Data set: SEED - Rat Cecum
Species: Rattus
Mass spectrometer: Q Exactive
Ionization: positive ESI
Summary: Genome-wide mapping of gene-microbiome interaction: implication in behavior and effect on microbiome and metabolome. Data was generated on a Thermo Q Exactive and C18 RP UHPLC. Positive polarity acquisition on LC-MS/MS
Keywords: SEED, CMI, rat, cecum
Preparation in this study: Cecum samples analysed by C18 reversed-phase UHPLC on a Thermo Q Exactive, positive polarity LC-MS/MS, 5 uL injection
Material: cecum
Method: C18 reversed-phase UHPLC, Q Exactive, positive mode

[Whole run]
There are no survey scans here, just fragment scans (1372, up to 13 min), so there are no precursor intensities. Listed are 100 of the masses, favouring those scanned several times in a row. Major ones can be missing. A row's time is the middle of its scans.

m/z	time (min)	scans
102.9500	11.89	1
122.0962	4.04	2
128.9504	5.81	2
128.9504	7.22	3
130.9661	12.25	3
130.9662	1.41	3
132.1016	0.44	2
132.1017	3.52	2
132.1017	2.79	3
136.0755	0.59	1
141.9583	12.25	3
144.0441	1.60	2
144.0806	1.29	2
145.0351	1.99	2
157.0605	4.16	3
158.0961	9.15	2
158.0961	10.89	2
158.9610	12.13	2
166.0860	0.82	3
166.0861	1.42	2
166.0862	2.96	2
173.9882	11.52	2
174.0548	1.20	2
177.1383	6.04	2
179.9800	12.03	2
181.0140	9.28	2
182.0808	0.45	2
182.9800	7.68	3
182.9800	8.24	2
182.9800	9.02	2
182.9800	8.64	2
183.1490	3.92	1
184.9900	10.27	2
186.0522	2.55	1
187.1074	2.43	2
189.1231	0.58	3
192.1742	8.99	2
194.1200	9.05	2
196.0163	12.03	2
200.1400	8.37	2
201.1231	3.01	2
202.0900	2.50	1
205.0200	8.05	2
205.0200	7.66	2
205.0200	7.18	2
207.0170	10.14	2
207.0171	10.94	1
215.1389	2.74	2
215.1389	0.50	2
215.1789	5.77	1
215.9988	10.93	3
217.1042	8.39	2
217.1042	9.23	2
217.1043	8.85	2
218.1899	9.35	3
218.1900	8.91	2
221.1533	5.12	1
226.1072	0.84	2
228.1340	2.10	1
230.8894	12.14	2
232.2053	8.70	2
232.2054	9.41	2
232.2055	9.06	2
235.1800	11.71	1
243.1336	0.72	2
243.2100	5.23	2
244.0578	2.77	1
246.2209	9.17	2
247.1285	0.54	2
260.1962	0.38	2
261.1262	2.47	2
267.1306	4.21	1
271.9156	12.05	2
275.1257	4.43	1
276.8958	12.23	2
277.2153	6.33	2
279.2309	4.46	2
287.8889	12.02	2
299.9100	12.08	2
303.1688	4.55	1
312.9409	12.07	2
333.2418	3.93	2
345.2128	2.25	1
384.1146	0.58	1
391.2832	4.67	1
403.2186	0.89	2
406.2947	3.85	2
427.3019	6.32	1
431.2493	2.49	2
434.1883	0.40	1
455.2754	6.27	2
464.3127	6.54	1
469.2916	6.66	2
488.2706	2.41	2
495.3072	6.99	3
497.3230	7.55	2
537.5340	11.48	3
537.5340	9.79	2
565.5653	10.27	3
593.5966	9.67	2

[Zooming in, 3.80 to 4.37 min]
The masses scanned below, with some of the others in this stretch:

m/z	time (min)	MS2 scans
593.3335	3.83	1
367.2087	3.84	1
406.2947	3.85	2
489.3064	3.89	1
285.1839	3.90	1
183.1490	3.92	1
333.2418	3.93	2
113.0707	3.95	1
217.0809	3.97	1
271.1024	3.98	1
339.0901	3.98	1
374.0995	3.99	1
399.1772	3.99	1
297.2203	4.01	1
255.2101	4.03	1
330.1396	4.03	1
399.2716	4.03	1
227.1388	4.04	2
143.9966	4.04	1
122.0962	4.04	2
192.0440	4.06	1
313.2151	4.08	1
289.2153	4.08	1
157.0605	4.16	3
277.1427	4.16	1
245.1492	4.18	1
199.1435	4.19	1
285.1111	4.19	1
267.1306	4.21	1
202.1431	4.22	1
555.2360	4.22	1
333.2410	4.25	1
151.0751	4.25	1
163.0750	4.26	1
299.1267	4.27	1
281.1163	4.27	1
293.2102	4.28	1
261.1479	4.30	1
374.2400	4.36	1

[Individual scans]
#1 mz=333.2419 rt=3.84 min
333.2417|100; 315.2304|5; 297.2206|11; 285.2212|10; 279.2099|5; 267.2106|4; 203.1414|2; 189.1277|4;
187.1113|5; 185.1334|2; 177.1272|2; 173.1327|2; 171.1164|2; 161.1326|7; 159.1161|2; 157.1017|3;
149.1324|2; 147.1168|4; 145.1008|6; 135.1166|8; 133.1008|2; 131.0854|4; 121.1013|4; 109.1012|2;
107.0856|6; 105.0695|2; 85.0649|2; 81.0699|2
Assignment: Tentatively Alfaxalone, CC(=O)C1CCC2C3CCC4CC(O)CCC4(C)C3C(=O)CC12C or a related isomer (C21H32O3, [M+H]+). Class: Steroids and steroid derivatives.
Peak formulas, by exact mass:
  81.0699 = C6H9+
  85.0649 = C5H9O+
  105.0695 = C8H9+
  107.0856 = C8H11+
  109.1012 = C8H13+
  121.1013 = C9H13+
  131.0854 = C10H11+
  133.1008 = C10H13+
  135.1166 = C10H15+ (C11H18O3 lost)
  145.1008 = C11H13+ (C10H20O3 lost)
  147.1168 = C11H15+ (C10H18O3 lost)
  149.1324 = C11H17+ (C10H16O3 lost)
  157.1017 = C12H13+ (C9H20O3 lost)
  159.1161 = C12H15+ (C9H18O3 lost)
  161.1326 = C12H17+ (C9H16O3 lost)
  171.1164 = C13H15+ (C8H18O3 lost)
  173.1327 = C13H17+ (C8H16O3 lost)
  177.1272 = C12H17O+ (C9H16O2 lost)
  187.1113 = C13H15O+ (C8H18O2 lost)
  189.1277 = C13H17O+ (C8H16O2 lost)
  267.2106 = C20H27+
  279.2099 = C21H27+ (3 H2O lost)
  285.2212 = C20H29O+ (CH4O2 lost)
  297.2206 = C21H29O+ (2 H2O lost)
  315.2304 = C21H31O2+ (H2O lost)
  333.2417 = C21H33O3+ precursor
Structure candidates for C21H32O3 [M+H]+, most likely first:
  0.47 Alfaxalone, CC(=O)C1CCC2C3CCC4CC(O)CCC4(C)C3C(=O)CC12C
  0.06 CC(=O)C1CCC2C3CCC4CC(O)CCC4(C)C3C3OC3C12C
  0.47 none of these

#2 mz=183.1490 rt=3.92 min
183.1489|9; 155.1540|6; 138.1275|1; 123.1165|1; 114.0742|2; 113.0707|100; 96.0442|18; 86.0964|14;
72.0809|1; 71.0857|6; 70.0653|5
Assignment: Composition C10H19N2O+; not identified further.
Peak formulas, by exact mass:
  70.0653 = C4H8N+ (C6H11NO lost)
  71.0857 = C5H11+ (C5H8N2O lost)
  86.0964 = C5H12N+ (C5H7NO lost)
  96.0442 = C5H6NO+ (C5H13N lost)
  113.0707 = C5H9N2O+ (C5H10 lost)
  155.1540 = C9H19N2+ (CO lost)
  183.1489 = C10H19N2O+ precursor

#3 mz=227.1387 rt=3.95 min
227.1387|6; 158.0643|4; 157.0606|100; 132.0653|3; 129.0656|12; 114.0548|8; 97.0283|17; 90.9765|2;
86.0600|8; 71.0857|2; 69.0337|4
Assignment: Likely formula C11H18N2O3 ([M+H]+, ion C11H19N2O3+). Class: Azolidines.
Peak formulas, by exact mass:
  69.0337 = C4H5O+ (C7H14N2O2 lost)
  86.0600 = C4H8NO+ (C7H11NO2 lost)
  97.0283 = C5H5O2+ (C6H14N2O lost)
  114.0548 = C5H8NO2+ (C6H11NO lost)
  129.0656 = C5H9N2O2+ (C6H10O lost)
  157.0606 = C6H9N2O3+ (C5H10 lost)
  227.1387 = C11H19N2O3+ precursor

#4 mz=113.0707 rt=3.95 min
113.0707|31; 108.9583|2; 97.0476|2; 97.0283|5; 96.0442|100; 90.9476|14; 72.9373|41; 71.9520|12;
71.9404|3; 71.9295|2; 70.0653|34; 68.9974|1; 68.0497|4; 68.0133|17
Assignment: Likely formula C5H8N2O ([M+H]+, ion C5H9N2O+).
Peak formulas, by exact mass:
  68.0133 = C3H2NO+ (C2H7N lost)
  70.0653 = C4H8N+ (HNCO lost)
  96.0442 = C5H6NO+ (NH3 lost)
  113.0707 = C5H9N2O+ precursor

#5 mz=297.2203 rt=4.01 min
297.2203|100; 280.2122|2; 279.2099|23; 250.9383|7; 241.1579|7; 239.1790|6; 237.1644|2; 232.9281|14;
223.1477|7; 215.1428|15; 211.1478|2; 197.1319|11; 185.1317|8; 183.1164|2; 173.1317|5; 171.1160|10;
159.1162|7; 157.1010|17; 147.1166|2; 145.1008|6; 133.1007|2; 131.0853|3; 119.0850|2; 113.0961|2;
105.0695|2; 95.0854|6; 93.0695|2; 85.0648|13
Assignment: Comes out with scan 1, and the two masses fit one molecule, C21H32O3, as [M+H]+ there and [M+H-2H2O]+ here. So this ion is probably C21H29O+.
Peak formulas, by exact mass:
  85.0648 = C5H9O+
  93.0695 = C7H9+
  95.0854 = C7H11+
  105.0695 = C8H9+ (C13H20O lost)
  113.0961 = C7H13O+ (C14H16 lost)
  119.0850 = C9H11+ (C12H18O lost)
  131.0853 = C10H11+ (C11H18O lost)
  133.1007 = C10H13+ (C11H16O lost)
  145.1008 = C11H13+ (C10H16O lost)
  147.1166 = C11H15+ (C10H14O lost)
  157.1010 = C12H13+ (C9H16O lost)
  159.1162 = C12H15+ (C9H14O lost)
  171.1160 = C13H15+ (C8H14O lost)
  173.1317 = C13H17+ (C8H12O lost)
  183.1164 = C14H15+ (C7H14O lost)
  185.1317 = C14H17+ (C7H12O lost)
  197.1319 = C15H17+ (C6H12O lost)
  211.1478 = C16H19+ (C5H10O lost)
  215.1428 = C15H19O+ (C6H10 lost)
  223.1477 = C17H19+ (C4H10O lost)
  239.1790 = C18H23+ (C3H6O lost)
  241.1579 = C17H21O+ (C4H8 lost)
  279.2099 = C21H27+ (H2O lost)
  297.2203 = C21H29O+ precursor

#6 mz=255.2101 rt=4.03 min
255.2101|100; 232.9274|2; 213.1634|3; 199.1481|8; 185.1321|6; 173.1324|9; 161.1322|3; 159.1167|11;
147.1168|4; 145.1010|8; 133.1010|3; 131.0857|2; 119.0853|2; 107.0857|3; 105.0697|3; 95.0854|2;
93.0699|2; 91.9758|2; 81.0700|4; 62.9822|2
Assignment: Composition C19H27+; not identified further. Class: Steroids and steroid derivatives.
Peak formulas, by exact mass:
  81.0700 = C6H9+ (C13H18 lost)
  93.0699 = C7H9+ (C12H18 lost)
  95.0854 = C7H11+ (C12H16 lost)
  105.0697 = C8H9+ (C11H18 lost)
  107.0857 = C8H11+ (C11H16 lost)
  119.0853 = C9H11+ (C10H16 lost)
  131.0857 = C10H11+ (C9H16 lost)
  133.1010 = C10H13+ (C9H14 lost)
  145.1010 = C11H13+ (C8H14 lost)
  147.1168 = C11H15+ (C8H12 lost)
  159.1167 = C12H15+ (C7H12 lost)
  161.1322 = C12H17+ (C7H10 lost)
  173.1324 = C13H17+ (C6H10 lost)
  185.1321 = C14H17+ (C5H10 lost)
  199.1481 = C15H19+ (C4H8 lost)
  213.1634 = C16H21+ (C3H6 lost)
  255.2101 = C19H27+ precursor

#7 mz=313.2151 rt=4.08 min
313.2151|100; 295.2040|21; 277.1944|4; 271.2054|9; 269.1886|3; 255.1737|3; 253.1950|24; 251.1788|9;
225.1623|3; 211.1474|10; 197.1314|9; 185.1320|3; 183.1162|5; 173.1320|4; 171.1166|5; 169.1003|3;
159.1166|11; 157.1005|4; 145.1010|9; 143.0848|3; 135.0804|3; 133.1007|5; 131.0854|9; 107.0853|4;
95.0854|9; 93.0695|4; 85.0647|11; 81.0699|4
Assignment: Composition C21H29O2+; not identified further.
Peak formulas, by exact mass:
  81.0699 = C6H9+
  85.0647 = C5H9O+
  93.0695 = C7H9+
  95.0854 = C7H11+
  107.0853 = C8H11+
  131.0854 = C10H11+ (C11H18O2 lost)
  133.1007 = C10H13+ (C11H16O2 lost)
  135.0804 = C9H11O+ (C12H18O lost)
  143.0848 = C11H11+ (C10H18O2 lost)
  145.1010 = C11H13+ (C10H16O2 lost)
  157.1005 = C12H13+ (C9H16O2 lost)
  159.1166 = C12H15+ (C9H14O2 lost)
  169.1003 = C13H13+ (C8H16O2 lost)
  171.1166 = C13H15+ (C8H14O2 lost)
  173.1320 = C13H17+ (C8H12O2 lost)
  183.1162 = C14H15+ (C7H14O2 lost)
  185.1320 = C14H17+ (C7H12O2 lost)
  197.1314 = C15H17+ (C6H12O2 lost)
  211.1474 = C16H19+ (C5H10O2 lost)
  251.1788 = C19H23+ (C2H6O2 lost)
  253.1950 = C19H25+ (C2H4O2 lost)
  255.1737 = C18H23O+ (C3H6O lost)
  269.1886 = C19H25O+ (C2H4O lost)
  271.2054 = C19H27O+ (C2H2O lost)
  277.1944 = C21H25+ (2 H2O lost)
  295.2040 = C21H27O+ (H2O lost)
  313.2151 = C21H29O2+ precursor

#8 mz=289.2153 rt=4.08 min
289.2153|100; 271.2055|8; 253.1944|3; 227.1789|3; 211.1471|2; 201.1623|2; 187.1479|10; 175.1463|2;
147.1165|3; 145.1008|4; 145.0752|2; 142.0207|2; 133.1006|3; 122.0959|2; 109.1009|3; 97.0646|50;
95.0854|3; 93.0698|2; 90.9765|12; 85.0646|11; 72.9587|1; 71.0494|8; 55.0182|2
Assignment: Composition C19H29O2+; not identified further. Class: Steroids and steroid derivatives.
Peak formulas, by exact mass:
  55.0182 = C3H3O+
  71.0494 = C4H7O+
  85.0646 = C5H9O+
  95.0854 = C7H11+ (C12H18O2 lost)
  97.0646 = C6H9O+ (C13H20O lost)
  109.1009 = C8H13+ (C11H16O2 lost)
  133.1006 = C10H13+ (C9H16O2 lost)
  145.1008 = C11H13+ (C8H16O2 lost)
  147.1165 = C11H15+ (C8H14O2 lost)
  187.1479 = C14H19+ (C5H10O2 lost)
  227.1789 = C17H23+ (C2H6O2 lost)
  253.1944 = C19H25+ (2 H2O lost)
  271.2055 = C19H27O+ (H2O lost)
  289.2153 = C19H29O2+ precursor

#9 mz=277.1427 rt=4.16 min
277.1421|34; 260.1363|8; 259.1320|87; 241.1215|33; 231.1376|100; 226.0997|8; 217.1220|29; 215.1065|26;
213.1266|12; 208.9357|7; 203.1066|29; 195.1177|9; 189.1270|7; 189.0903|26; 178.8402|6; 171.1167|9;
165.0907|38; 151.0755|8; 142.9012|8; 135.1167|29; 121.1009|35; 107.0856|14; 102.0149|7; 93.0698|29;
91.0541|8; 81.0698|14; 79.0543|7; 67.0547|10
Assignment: Composition C16H21O4+; not identified further.
Peak formulas, by exact mass:
  67.0547 = C5H7+
  79.0543 = C6H7+ (C10H14O4 lost)
  81.0698 = C6H9+ (C10H12O4 lost)
  91.0541 = C7H7+ (C9H14O4 lost)
  93.0698 = C7H9+ (C9H12O4 lost)
  107.0856 = C8H11+ (C8H10O4 lost)
  121.1009 = C9H13+ (C7H8O4 lost)
  135.1167 = C10H15+ (C6H6O4 lost)
  151.0755 = C9H11O2+ (C7H10O2 lost)
  165.0907 = C10H13O2+ (C6H8O2 lost)
  171.1167 = C13H15+ (C3H6O4 lost)
  189.0903 = C12H13O2+ (C4H8O2 lost)
  189.1270 = C13H17O+ (C3H4O3 lost)
  203.1066 = C13H15O2+ (C3H6O2 lost)
  213.1266 = C15H17O+ (CH2O2 + H2O lost)
  215.1065 = C14H15O2+ (C2H6O2 lost)
  217.1220 = C14H17O2+ (C2H4O2 lost)
  231.1376 = C15H19O2+ (CH2O2 lost)
  241.1215 = C16H17O2+ (2 H2O lost)
  259.1320 = C16H19O3+ (H2O lost)
  277.1421 = C16H21O4+ precursor
Structure candidates, most likely first:
  0.11 CC1=C(C)C(=O)C(CCC2(C)CCC(=O)O2)=C(C)C1=O as [M+H]+
  0.07 CC(=CCC1=C(C)C(=O)C(C)=C(C)C1=O)CCC(=O)O as [M+H]+
  0.06 Tocopheronic acid, CC1=C(C)C(=O)C(CCC(C)(O)CCC(=O)O)=C(C)C1=O as [M+H-H2O]+
  0.76 none of these

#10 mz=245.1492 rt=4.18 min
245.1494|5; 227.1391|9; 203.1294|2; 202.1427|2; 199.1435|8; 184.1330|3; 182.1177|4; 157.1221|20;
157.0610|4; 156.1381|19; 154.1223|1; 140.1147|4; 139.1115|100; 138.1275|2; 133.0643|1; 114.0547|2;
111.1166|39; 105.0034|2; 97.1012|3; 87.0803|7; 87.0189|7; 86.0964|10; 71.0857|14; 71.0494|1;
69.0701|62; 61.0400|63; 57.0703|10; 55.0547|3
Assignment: Tentatively 2-(carbamoylcarbamoyl)-2-ethyl-3-methylhexanoic acid, CCCC(C)C(CC)(C(=O)O)C(=O)NC(N)=O (C11H20N2O4, [M+H]+). Class: Carboxylic acids and derivatives.
Peak formulas, by exact mass:
  57.0703 = C4H9+ (C7H12N2O4 lost)
  69.0701 = C5H9+ (C6H12N2O4 lost)
  71.0857 = C5H11+ (C6H10N2O4 lost)
  86.0964 = C5H12N+ (C6H9NO4 lost)
  87.0189 = C2H3N2O2+ (C9H18O2 lost)
  87.0803 = C5H11O+ (C6H10N2O3 lost)
  111.1166 = C8H15+ (C3H6N2O4 lost)
  139.1115 = C9H15O+ (C2H6N2O3 lost)
  156.1381 = C9H18NO+ (C2H3NO3 lost)
  157.1221 = C9H17O2+ (C2H4N2O2 lost)
  199.1435 = C10H19N2O2+ (CH2O2 lost)
  227.1391 = C11H19N2O3+ (H2O lost)
  245.1494 = C11H21N2O4+ precursor
Structure candidates for C11H20N2O4 [M+H]+, most likely first:
  0.67 2-(carbamoylcarbamoyl)-2-ethyl-3-methylhexanoic acid, CCCC(C)C(CC)(C(=O)O)C(=O)NC(N)=O
  0.33 none of these

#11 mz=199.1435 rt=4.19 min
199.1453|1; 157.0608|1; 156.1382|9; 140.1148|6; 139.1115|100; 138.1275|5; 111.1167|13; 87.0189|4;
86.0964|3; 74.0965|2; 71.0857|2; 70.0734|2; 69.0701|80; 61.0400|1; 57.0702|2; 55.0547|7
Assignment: Likely formula C10H18N2O2 ([M+H]+, ion C10H19N2O2+).
Peak formulas, by exact mass:
  55.0547 = C4H7+ (C6H12N2O2 lost)
  69.0701 = C5H9+ (C5H10N2O2 lost)
  111.1167 = C8H15+ (C2H4N2O2 lost)
  138.1275 = C9H16N+ (CH3NO2 lost)
  139.1115 = C9H15O+ (CH4N2O lost)
  156.1382 = C9H18NO+ (HNCO lost)
  199.1453 = C10H19N2O2+ precursor
Structure candidates for C10H18N2O2 [M+H]+, most likely first:
  0.09 N-carbamoyl-2-ethylideneheptanamide, CC=C(CCCCC)C(=O)NC(N)=O
  0.09 2-amino-5-hexyl-5-methyl-1,3-oxazol-4-one, CCCCCCC1(C)OC(N)=NC1=O
  0.82 none of these

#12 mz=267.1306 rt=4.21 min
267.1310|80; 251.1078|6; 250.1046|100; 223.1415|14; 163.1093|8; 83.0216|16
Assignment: Comes out with scan 10, and the two masses fit one molecule, C11H20N2O4, as [M+H]+ there and [M+Na]+ here. The ion is then C11H20N2NaO4+.
Peak formulas, by exact mass:
  163.1093 = C9H16NaO+ (C2H4N2O3 lost)
  223.1415 = C10H20N2NaO2+ (CO2 lost)
  250.1046 = C11H17NNaO4+ (NH3 lost)
  267.1310 = C11H20N2NaO4+ precursor
Structure candidates for C11H20N2O4 [M+Na]+, most likely first:
  0.25 2-(carbamoylcarbamoyl)-2-ethyl-3-methylhexanoic acid, CCCC(C)C(CC)(C(=O)O)C(=O)NC(N)=O
  0.75 none of these

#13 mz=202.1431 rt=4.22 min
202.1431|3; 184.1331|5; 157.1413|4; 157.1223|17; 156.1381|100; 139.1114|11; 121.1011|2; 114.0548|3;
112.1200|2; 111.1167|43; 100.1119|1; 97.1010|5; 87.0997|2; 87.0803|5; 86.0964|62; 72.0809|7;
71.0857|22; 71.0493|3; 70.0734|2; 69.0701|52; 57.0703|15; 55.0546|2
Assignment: Likely formula C10H19NO3 ([M+H]+, ion C10H20NO3+).
Peak formulas, by exact mass:
  57.0703 = C4H9+ (C6H11NO3 lost)
  69.0701 = C5H9+ (C5H11NO3 lost)
  71.0857 = C5H11+ (C5H9NO3 lost)
  72.0809 = C4H10N+ (C6H10O3 lost)
  86.0964 = C5H12N+ (C5H8O3 lost)
  87.0803 = C5H11O+ (C5H9NO2 lost)
  97.1010 = C7H13+ (C3H7NO3 lost)
  111.1167 = C8H15+ (C2H5NO3 lost)
  139.1114 = C9H15O+ (CH5NO2 lost)
  156.1381 = C9H18NO+ (CH2O2 lost)
  157.1223 = C9H17O2+ (CH3NO lost)
  184.1331 = C10H18NO2+ (H2O lost)
  202.1431 = C10H20NO3+ precursor

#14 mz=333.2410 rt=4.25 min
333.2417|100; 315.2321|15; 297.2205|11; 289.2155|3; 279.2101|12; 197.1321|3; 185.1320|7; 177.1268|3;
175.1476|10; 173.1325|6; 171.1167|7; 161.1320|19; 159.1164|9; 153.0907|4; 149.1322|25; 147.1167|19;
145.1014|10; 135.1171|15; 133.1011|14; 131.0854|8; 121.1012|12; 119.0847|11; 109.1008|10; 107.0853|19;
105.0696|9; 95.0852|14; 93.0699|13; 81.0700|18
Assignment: Likely formula C21H32O3 ([M+H]+, ion C21H33O3+). Class: Steroids and steroid derivatives.
Peak formulas, by exact mass:
  81.0700 = C6H9+
  93.0699 = C7H9+
  95.0852 = C7H11+
  105.0696 = C8H9+
  107.0853 = C8H11+
  109.1008 = C8H13+
  119.0847 = C9H11+
  121.1012 = C9H13+
  131.0854 = C10H11+
  133.1011 = C10H13+
  135.1171 = C10H15+ (C11H18O3 lost)
  145.1014 = C11H13+ (C10H20O3 lost)
  147.1167 = C11H15+ (C10H18O3 lost)
  149.1322 = C11H17+ (C10H16O3 lost)
  153.0907 = C9H13O2+ (C12H20O lost)
  159.1164 = C12H15+ (C9H18O3 lost)
  161.1320 = C12H17+ (C9H16O3 lost)
  171.1167 = C13H15+ (C8H18O3 lost)
  173.1325 = C13H17+ (C8H16O3 lost)
  175.1476 = C13H19+ (C8H14O3 lost)
  177.1268 = C12H17O+ (C9H16O2 lost)
  185.1320 = C14H17+ (C7H16O3 lost)
  279.2101 = C21H27+ (3 H2O lost)
  289.2155 = C19H29O2+ (C2H4O lost)
  297.2205 = C21H29O+ (2 H2O lost)
  315.2321 = C21H31O2+ (H2O lost)
  333.2417 = C21H33O3+ precursor
Structure candidates for C21H32O3 [M+H]+, most likely first:
  0.10 CC12CCC3C(CCC4CC(O)CCC43C)C1CC=C2C(=O)CO (in silico)
  0.07 Alfaxalone, CC(=O)C1CCC2C3CCC4CC(O)CCC4(C)C3C(=O)CC12C
  0.06 CC(=O)C1=CC(O)C2C3CCC4CC(O)CCC4(C)C3CCC12C
  0.04 CC(=O)C1CC2C3CCC4CC(O)CCC4(C)C3CCC2(C)C1=O
  0.03 CC(=O)C12OC1CC1C3CCC4CC(O)CCC4(C)C3CCC12C
  0.70 none of these

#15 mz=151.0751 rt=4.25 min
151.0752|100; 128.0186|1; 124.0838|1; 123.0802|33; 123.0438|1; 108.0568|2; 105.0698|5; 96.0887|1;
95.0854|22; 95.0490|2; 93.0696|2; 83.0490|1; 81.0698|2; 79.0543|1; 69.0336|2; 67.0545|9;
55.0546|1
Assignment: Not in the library, but it fragments like 4-Methylcatechol (Cc1ccc(O)c(O)c1) offset by +26.0157 = +C2H2. (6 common, 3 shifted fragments) Likely C9H10O2, observed as [M+H]+. Reads as C2H2 more (two carbons and a double bond). The formula is firmer than the structure.
Peak formulas, by exact mass:
  55.0546 = C4H7+ (C5H4O2 lost)
  67.0545 = C5H7+ (C4H4O2 lost)
  69.0336 = C4H5O+ (C5H6O lost)
  79.0543 = C6H7+ (C3H4O2 lost)
  81.0698 = C6H9+ (C3H2O2 lost)
  83.0490 = C5H7O+ (C4H4O lost)
  93.0696 = C7H9+ (C2H2O2 lost)
  95.0490 = C6H7O+ (C3H4O lost)
  95.0854 = C7H11+ (C2O2 lost)
  105.0698 = C8H9+ (CH2O2 lost)
  123.0802 = C8H11O+ (CO lost)
  151.0752 = C9H11O2+ precursor

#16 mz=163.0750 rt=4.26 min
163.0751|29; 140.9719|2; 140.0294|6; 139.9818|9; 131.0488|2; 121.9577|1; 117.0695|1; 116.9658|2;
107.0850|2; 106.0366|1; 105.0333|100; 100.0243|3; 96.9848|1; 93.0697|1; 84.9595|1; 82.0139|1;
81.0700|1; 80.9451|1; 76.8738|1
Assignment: Composition C10H11O2+; not identified further.
Peak formulas, by exact mass:
  105.0333 = C7H5O+ (C3H6O lost)
  163.0751 = C10H11O2+ precursor
Structure candidates, most likely first:
  0.05 3-hydroxypropyl benzoate, O=C(OCCCO)c1ccccc1 as [M+H-H2O]+
  0.05 Benzoylacetone, CC(=O)CC(=O)c1ccccc1 as [M+H]+
  0.04 Allyl benzoate, C=CCOC(=O)c1ccccc1 as [M+H]+
  0.86 none of these

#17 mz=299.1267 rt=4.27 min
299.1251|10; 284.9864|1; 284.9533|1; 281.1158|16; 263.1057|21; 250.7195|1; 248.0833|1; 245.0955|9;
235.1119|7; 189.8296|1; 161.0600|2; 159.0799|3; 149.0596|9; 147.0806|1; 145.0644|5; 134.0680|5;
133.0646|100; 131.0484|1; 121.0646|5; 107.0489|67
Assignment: Putatively Enterolactone (C18H18O4, [M+H]+): O=C1OCC(Cc2cccc(O)c2)C1Cc1cccc(O)c1. Belongs to Furanoid lignans.
Peak formulas, by exact mass:
  107.0489 = C7H7O+ (C11H12O3 lost)
  121.0646 = C8H9O+ (C10H10O3 lost)
  131.0484 = C9H7O+ (C9H12O3 lost)
  133.0646 = C9H9O+ (C9H10O3 lost)
  145.0644 = C10H9O+ (C8H10O3 lost)
  147.0806 = C10H11O+ (C8H8O3 lost)
  149.0596 = C9H9O2+ (C9H10O2 lost)
  159.0799 = C11H11O+ (C7H8O3 lost)
  161.0600 = C10H9O2+ (C8H10O2 lost)
  235.1119 = C17H15O+ (CH2O2 + H2O lost)
  245.0955 = C18H13O+ (3 H2O lost)
  263.1057 = C18H15O2+ (2 H2O lost)
  281.1158 = C18H17O3+ (H2O lost)
  299.1251 = C18H19O4+ precursor

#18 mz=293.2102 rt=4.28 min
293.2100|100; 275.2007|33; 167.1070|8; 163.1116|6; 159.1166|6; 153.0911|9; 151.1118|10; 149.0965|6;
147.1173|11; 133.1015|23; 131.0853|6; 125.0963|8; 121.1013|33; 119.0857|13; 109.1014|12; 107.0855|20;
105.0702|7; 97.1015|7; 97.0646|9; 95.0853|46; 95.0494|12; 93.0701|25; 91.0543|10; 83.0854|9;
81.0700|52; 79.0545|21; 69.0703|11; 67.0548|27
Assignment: Composition C18H29O3+; not identified further. Class: Fatty Acyls.
Peak formulas, by exact mass:
  67.0548 = C5H7+
  69.0703 = C5H9+
  79.0545 = C6H7+
  81.0700 = C6H9+
  83.0854 = C6H11+
  91.0543 = C7H7+
  93.0701 = C7H9+
  95.0494 = C6H7O+ (C12H22O2 lost)
  95.0853 = C7H11+ (C11H18O3 lost)
  97.0646 = C6H9O+ (C12H20O2 lost)
  97.1015 = C7H13+ (C11H16O3 lost)
  105.0702 = C8H9+ (C10H20O3 lost)
  107.0855 = C8H11+ (C10H18O3 lost)
  109.1014 = C8H13+ (C10H16O3 lost)
  119.0857 = C9H11+ (C9H18O3 lost)
  121.1013 = C9H13+ (C9H16O3 lost)
  125.0963 = C8H13O+ (C10H16O2 lost)
  131.0853 = C10H11+ (C8H18O3 lost)
  133.1015 = C10H13+ (C8H16O3 lost)
  147.1173 = C11H15+ (C7H14O3 lost)
  149.0965 = C10H13O+ (C8H16O2 lost)
  151.1118 = C10H15O+ (C8H14O2 lost)
  153.0911 = C9H13O2+ (C9H16O lost)
  159.1166 = C12H15+ (C6H14O3 lost)
  163.1116 = C11H15O+ (C7H14O2 lost)
  167.1070 = C10H15O2+ (C8H14O lost)
  275.2007 = C18H27O2+ (H2O lost)
  293.2100 = C18H29O3+ precursor

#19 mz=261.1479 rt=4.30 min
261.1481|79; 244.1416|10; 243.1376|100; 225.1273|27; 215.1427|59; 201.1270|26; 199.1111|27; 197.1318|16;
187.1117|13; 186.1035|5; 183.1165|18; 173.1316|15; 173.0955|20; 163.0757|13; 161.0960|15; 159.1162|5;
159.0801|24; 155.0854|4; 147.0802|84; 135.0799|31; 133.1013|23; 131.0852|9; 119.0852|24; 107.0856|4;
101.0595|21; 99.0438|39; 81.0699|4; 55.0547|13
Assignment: Likely formula C16H20O3 ([M+H]+, ion C16H21O3+).
Peak formulas, by exact mass:
  55.0547 = C4H7+
  99.0438 = C5H7O2+ (C11H14O lost)
  101.0595 = C5H9O2+ (C11H12O lost)
  107.0856 = C8H11+ (C8H10O3 lost)
  119.0852 = C9H11+ (C7H10O3 lost)
  131.0852 = C10H11+ (C6H10O3 lost)
  133.1013 = C10H13+ (C6H8O3 lost)
  135.0799 = C9H11O+ (C7H10O2 lost)
  147.0802 = C10H11O+ (C6H10O2 lost)
  159.0801 = C11H11O+ (C5H10O2 lost)
  159.1162 = C12H15+ (C4H6O3 lost)
  161.0960 = C11H13O+ (C5H8O2 lost)
  163.0757 = C10H11O2+ (C6H10O lost)
  173.0955 = C12H13O+ (C4H8O2 lost)
  173.1316 = C13H17+ (C3H4O3 lost)
  183.1165 = C14H15+ (C2H6O3 lost)
  187.1117 = C13H15O+ (C3H6O2 lost)
  197.1318 = C15H17+ (CH2O2 + H2O lost)
  199.1111 = C14H15O+ (C2H6O2 lost)
  201.1270 = C14H17O+ (C2H4O2 lost)
  215.1427 = C15H19O+ (CH2O2 lost)
  225.1273 = C16H17O+ (2 H2O lost)
  243.1376 = C16H19O2+ (H2O lost)
  261.1481 = C16H21O3+ precursor
Structure candidates, most likely first:
  0.07 CC(O)C=CC1C=CC(=O)C1=CCCCCCC(=O)O as [M+H-H2O]+
  0.05 CC=CCC1C=CC(=O)C1=CCC1CCCC(=O)O1 as [M+H]+
  0.88 none of these

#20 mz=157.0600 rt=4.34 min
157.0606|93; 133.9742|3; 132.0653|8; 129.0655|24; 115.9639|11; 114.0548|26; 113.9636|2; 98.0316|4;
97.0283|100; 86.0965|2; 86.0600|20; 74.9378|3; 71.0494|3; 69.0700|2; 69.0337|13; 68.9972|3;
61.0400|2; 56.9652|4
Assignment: Composition C6H9N2O3+; not identified further. Class: Diazines. May be an in-source fragment.
Peak formulas, by exact mass:
  69.0337 = C4H5O+ (C2H4N2O2 lost)
  86.0600 = C4H8NO+ (C2HNO2 lost)
  97.0283 = C5H5O2+ (CH4N2O lost)
  114.0548 = C5H8NO2+ (HNCO lost)
  129.0655 = C5H9N2O2+ (CO lost)
  157.0606 = C6H9N2O3+ precursor

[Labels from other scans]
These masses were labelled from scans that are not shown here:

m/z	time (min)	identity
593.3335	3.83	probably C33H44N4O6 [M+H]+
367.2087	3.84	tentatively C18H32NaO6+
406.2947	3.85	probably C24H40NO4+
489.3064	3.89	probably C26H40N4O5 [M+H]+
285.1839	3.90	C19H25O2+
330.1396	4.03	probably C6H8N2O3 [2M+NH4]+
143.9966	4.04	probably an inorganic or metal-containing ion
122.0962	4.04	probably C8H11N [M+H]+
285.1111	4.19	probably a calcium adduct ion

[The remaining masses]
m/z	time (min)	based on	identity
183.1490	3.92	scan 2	C10H19N2O+
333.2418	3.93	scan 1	tentatively Alfaxalone or an isomer, C21H32O3 [M+H]+
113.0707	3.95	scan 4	probably C5H8N2O [M+H]+
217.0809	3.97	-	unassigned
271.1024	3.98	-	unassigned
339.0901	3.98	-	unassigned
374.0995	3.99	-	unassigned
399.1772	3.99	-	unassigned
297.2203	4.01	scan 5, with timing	probably [M+H-2H2O]+ of the molecule that gives 333.2418 (tentatively Alfaxalone or an isomer)
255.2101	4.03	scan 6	C19H27+
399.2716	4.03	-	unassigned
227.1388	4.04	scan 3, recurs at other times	probably C11H18N2O3 [M+H]+ (perhaps background, or a peak's tail)
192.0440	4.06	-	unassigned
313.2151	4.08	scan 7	C21H29O2+
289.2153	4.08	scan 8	C19H29O2+
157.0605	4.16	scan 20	C6H9N2O3+
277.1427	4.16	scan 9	C16H21O4+
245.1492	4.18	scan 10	tentatively 2-(carbamoylcarbamoyl)-2-ethyl-3-methylhexanoic acid, C11H20N2O4 [M+H]+
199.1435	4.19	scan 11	probably C10H18N2O2 [M+H]+
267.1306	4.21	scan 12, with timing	probably [M+Na]+ of the molecule that gives 245.1492 (C11H20N2O4)
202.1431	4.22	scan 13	probably C10H19NO3 [M+H]+
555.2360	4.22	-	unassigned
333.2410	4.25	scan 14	probably C21H32O3 [M+H]+
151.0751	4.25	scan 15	probably C9H10O2 [M+H]+
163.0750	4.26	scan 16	C10H11O2+
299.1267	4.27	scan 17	putatively Enterolactone, C18H18O4 [M+H]+
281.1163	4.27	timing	probably [M+H-H2O]+ of the molecule that gives 299.1267 (putatively Enterolactone)
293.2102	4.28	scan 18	C18H29O3+
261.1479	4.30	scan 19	probably C16H20O3 [M+H]+
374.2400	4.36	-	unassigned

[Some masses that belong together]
- At 3.93 min, 2 masses probably come from one molecule, tentatively Alfaxalone or an isomer (C21H32O3): 333.2418 [M+H]+ and 297.2203 [M+H-2H2O]+.
- At 4.18 min, 2 masses probably come from one molecule, tentatively 2-(carbamoylcarbamoyl)-2-ethyl-3-methylhexanoic acid (C11H20N2O4): 245.1492 [M+H]+ and 267.1306 [M+Na]+.
- At 4.27 min, 2 masses probably come from one molecule, putatively Enterolactone (C18H18O4): 299.1267 [M+H]+ and 281.1163 [M+H-H2O]+.